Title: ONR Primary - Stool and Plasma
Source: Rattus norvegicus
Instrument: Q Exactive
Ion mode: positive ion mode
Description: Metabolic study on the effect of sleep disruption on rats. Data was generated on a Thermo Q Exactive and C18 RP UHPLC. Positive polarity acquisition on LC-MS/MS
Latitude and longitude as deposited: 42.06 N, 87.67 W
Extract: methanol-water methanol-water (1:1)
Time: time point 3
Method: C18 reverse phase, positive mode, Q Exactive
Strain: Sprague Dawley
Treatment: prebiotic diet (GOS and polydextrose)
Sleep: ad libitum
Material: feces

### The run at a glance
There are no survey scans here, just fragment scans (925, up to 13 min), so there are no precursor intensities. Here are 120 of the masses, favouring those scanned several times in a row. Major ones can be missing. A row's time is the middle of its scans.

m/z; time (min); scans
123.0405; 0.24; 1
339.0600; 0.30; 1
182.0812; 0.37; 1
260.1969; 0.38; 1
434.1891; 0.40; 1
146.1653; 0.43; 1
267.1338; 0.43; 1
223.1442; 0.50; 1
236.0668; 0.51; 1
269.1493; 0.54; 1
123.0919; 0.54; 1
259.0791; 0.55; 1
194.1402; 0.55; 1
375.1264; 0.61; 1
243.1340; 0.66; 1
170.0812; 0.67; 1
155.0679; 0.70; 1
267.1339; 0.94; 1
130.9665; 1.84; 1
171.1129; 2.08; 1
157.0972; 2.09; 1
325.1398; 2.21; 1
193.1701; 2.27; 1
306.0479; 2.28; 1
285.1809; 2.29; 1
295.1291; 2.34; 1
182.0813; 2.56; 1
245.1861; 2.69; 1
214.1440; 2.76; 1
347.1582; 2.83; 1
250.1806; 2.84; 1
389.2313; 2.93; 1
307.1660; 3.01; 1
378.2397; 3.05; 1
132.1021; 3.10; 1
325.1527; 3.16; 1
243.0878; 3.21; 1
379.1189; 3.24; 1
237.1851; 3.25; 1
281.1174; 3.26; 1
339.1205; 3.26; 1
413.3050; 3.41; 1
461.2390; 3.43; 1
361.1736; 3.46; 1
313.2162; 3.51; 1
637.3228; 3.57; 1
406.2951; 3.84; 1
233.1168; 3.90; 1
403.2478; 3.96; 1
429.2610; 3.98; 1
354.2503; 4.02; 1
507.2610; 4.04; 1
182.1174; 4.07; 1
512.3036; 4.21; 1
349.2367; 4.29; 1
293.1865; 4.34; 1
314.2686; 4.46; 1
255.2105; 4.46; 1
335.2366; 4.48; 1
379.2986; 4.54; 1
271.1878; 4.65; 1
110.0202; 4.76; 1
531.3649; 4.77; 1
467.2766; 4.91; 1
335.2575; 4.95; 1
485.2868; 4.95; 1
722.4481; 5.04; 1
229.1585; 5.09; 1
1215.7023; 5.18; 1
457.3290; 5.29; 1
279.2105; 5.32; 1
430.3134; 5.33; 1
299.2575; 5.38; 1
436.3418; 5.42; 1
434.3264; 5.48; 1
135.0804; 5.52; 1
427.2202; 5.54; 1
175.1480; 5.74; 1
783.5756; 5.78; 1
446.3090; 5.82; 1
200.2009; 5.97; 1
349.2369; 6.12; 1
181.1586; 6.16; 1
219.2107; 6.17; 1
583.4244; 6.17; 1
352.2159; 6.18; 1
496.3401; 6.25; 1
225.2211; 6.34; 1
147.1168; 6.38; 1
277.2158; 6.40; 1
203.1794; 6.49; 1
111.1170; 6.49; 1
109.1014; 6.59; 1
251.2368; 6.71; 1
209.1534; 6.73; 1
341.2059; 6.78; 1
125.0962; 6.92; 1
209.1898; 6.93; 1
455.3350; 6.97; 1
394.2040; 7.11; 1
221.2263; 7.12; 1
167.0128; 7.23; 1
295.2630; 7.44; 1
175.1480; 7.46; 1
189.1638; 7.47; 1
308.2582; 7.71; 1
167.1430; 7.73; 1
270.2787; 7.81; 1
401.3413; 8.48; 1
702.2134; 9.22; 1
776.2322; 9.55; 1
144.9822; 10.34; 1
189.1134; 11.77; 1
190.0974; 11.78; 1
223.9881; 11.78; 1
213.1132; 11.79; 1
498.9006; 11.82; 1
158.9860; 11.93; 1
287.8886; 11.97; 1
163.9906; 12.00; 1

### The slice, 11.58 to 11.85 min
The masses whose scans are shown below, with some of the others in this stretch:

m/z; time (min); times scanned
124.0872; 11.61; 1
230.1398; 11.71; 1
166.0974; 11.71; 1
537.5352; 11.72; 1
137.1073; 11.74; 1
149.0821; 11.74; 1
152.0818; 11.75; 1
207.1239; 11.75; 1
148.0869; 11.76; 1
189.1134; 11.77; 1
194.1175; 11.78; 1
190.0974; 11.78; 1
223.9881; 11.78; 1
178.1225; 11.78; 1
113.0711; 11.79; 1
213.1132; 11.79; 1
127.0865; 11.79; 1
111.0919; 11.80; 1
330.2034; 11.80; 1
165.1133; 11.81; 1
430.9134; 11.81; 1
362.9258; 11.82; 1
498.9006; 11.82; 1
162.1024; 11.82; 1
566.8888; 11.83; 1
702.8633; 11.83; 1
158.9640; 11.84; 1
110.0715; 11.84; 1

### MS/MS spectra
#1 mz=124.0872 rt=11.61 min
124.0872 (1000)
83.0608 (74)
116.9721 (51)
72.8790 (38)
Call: Composition C6H10N3+; not identified further. This scan alone may not settle the call.

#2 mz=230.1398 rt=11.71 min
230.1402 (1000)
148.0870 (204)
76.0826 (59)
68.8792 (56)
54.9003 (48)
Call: Tentative composition C12H16N5+. (p = 0.59).
Peak formulas, by exact mass:
  148.0870 = C8H10N3+ (loss of C4H6N2)
  230.1402 = precursor

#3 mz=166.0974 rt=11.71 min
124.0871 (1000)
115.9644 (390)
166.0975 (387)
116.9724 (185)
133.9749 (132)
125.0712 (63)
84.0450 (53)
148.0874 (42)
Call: C8H12N3O+; most likely C8H11N3O as [M+H]+. No structure assigned. This scan alone may not settle the call. (p = 0.88).
Peak formulas, by exact mass:
  84.0450 = C4H6NO+ (loss of C4H6N2)
  124.0871 = C6H10N3+ (loss of C2H2O)
  125.0712 = C6H9N2O+ (loss of C2H3N)
  148.0874 = C8H10N3+ (loss of H2O)
  166.0975 = precursor

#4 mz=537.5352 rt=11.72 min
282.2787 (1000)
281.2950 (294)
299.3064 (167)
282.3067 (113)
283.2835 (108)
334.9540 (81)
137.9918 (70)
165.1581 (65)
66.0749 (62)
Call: Composition C34H69N2O2+; not identified further.

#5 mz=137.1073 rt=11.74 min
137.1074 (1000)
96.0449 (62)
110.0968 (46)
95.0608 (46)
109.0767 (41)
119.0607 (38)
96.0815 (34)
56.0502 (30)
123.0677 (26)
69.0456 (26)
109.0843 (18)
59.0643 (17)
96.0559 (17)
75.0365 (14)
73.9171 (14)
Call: Tentative composition C8H13N2+. (p = 0.82).
Peak formulas, by exact mass:
  56.0502 = C3H6N+ (loss of C5H7N)
  69.0456 = C3H5N2+ (loss of C5H8)
  95.0608 = C5H7N2+ (loss of C3H6)
  96.0815 = C6H10N+ (loss of C2H3N)
  109.0767 = C6H9N2+ (loss of C2H4)
  110.0968 = C7H12N+ (loss of HCN)
  137.1074 = precursor

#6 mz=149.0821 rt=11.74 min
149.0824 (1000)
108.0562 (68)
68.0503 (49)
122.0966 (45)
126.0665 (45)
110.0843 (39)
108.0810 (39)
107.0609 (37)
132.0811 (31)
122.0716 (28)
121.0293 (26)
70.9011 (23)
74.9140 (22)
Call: Composition C7H9N4+; not identified further.

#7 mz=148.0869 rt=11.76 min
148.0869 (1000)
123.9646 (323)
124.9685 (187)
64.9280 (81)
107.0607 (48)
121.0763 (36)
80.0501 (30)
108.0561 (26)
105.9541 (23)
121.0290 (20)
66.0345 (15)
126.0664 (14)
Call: Tentative composition C8H10N3+. Possibly formed in the source.

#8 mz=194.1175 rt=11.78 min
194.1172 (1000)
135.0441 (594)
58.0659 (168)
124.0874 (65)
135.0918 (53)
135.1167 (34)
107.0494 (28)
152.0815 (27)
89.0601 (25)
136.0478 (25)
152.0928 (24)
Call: [M]+ of C11H16NO2; best candidate, uncertain: (4-carboxyphenyl)methyl-trimethylazanium, C[N+](C)(C)Cc1ccc(C(=O)O)cc1. (p = 0.54).
Candidates for C11H16NO2 [M]+, with the chance of each:
  (4-carboxyphenyl)methyl-trimethylazanium, C[N+](C)(C)Cc1ccc(C(=O)O)cc1: 0.54
  (3-carboxyphenyl)methyl-trimethylazanium, C[N+](C)(C)Cc1cccc(C(=O)O)c1: 0.06
  other: 0.40
Peak formulas, by exact mass:
  58.0659 = C3H8N+ (loss of C8H8O2)
  107.0494 = C7H7O+ (loss of C4H9NO)
  135.0441 = C8H7O2+ (loss of C3H9N)
  135.1167 = C10H15+ (loss of CHNO2)
  194.1172 = precursor

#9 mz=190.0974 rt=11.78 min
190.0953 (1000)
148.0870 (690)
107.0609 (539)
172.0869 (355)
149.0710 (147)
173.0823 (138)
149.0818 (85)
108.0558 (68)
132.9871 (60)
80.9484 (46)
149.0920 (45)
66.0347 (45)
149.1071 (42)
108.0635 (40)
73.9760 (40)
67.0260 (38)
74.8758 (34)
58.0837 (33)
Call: Mass differences fit H2O to 172.0869, C2H2O to 148.0870. Ranked ion formulas (unconfirmed): C10H12N3O+ 0.96. If right, neutral C10H11N3O, [M+H]+. If C10H12N3O+: fragments: 172.0869 C10H10N3+, 149.0710 C8H9N2O+, 148.0870 C8H10N3+, 108.0558 C5H6N3+, 107.0609 C6H7N2+, 66.0347 C4H4N+.

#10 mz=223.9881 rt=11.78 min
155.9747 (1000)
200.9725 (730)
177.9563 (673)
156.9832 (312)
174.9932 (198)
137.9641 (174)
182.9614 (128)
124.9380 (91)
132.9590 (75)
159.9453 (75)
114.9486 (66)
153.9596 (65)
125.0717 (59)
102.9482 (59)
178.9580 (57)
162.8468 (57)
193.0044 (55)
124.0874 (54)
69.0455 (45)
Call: Reads as inorganic or metal-containing ion. (p = 0.80)

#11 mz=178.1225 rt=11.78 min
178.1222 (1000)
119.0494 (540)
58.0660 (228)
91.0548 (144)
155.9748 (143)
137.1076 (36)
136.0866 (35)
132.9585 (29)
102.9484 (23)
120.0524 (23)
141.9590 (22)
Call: C11H16NO+; most likely C11H16NO as [M]+. No structure assigned. (p = 0.87).
Candidates for C11H16NO [M]+, with the chance of each:
  trimethyl(phenacyl)azanium, C[N+](C)(C)CC(=O)c1ccccc1: 0.15
  (2-formylphenyl)methyl-trimethylazanium, C[N+](C)(C)Cc1ccccc1C=O: 0.13
  (4-formylphenyl)methyl-trimethylazanium, C[N+](C)(C)Cc1ccc(C=O)cc1: 0.04
  other: 0.68
Peak formulas, by exact mass:
  58.0660 = C3H8N+ (loss of C8H8O)
  91.0548 = C7H7+ (loss of C4H9NO)
  119.0494 = C8H7O+ (loss of C3H9N)
  178.1222 = precursor

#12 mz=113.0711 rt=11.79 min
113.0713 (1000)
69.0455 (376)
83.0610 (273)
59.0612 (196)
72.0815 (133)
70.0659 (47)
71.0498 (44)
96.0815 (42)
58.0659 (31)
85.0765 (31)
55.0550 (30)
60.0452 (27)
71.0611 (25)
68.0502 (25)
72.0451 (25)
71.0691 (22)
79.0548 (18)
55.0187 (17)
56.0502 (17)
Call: C5H9N2O+; most likely C5H8N2O as [M+H]+. No structure assigned. (p = 0.87).
Candidates for C5H8N2O [M+H]+, with the chance of each:
  OCCn1ccnc1: 0.17
  other: 0.83
Peak formulas, by exact mass:
  55.0187 = C3H3O+ (loss of C2H6N2)
  55.0550 = C4H7+ (loss of CH2N2O)
  56.0502 = C3H6N+ (loss of C2H3NO)
  58.0659 = C3H8N+ (loss of C2HNO)
  59.0612 = C2H7N2+ (loss of C3H2O)
  60.0452 = C2H6NO+ (loss of C3H3N)
  68.0502 = C4H6N+ (loss of CH3NO)
  69.0455 = C3H5N2+ (loss of C2H4O)
  70.0659 = C4H8N+ (loss of HNCO)
  71.0611 = C3H7N2+ (loss of C2H2O)
  72.0451 = C3H6NO+ (loss of C2H3N)
  83.0610 = C4H7N2+ (loss of CH2O)
  85.0765 = C4H9N2+ (loss of CO)
  113.0713 = precursor

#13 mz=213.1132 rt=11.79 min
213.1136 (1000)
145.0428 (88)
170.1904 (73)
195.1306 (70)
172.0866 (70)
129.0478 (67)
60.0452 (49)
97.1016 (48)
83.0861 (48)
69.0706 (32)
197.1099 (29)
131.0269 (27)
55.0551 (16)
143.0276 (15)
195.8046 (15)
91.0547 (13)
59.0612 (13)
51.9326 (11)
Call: Composition C12H13N4+; not identified further. This ion alone may not settle the call.

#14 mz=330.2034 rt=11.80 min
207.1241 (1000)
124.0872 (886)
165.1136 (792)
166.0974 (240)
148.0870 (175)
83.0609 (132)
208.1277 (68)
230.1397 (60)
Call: Fragments with one fitting formula: 166.0974 C8H12N3O+, 165.1136 C8H13N4+, 124.0872 C6H10N3+, 83.0609 C4H7N2+. Ranked ion formulas (unconfirmed): C16H24N7O+ 0.16.

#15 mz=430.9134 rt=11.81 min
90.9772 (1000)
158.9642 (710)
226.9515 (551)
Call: Reads as salt cluster ion. (p = 0.84)

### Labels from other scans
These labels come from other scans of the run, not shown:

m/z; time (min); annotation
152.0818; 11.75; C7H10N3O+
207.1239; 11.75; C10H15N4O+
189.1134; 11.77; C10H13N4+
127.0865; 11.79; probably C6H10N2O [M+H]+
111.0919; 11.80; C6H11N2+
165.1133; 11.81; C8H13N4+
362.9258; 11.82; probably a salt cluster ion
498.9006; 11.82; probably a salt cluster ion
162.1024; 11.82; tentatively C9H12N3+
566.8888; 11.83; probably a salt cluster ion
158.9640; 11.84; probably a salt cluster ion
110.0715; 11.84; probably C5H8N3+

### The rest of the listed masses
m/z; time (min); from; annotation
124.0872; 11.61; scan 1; probably C6H10N3+
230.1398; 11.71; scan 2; tentatively C12H16N5+
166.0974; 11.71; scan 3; probably C8H11N3O [M+H]+
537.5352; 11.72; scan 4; probably C34H69N2O2+
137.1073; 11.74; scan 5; tentatively C8H13N2+
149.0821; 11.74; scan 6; probably C7H9N4+
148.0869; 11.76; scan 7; tentatively C8H10N3+
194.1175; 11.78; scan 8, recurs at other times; tentatively (4-carboxyphenyl)methyl-trimethylazanium, C11H16NO2 [M]+, usually a lab contaminant (perhaps background, or a peak's tail)
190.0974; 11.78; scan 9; not assigned
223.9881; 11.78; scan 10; probably an inorganic or metal-containing ion
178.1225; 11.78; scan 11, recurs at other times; probably C11H16NO [M]+ (perhaps background, or a peak's tail)
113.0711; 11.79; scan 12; probably C5H8N2O [M+H]+
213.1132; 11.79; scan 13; probably C12H13N4+
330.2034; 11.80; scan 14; not assigned
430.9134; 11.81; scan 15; probably a salt cluster ion
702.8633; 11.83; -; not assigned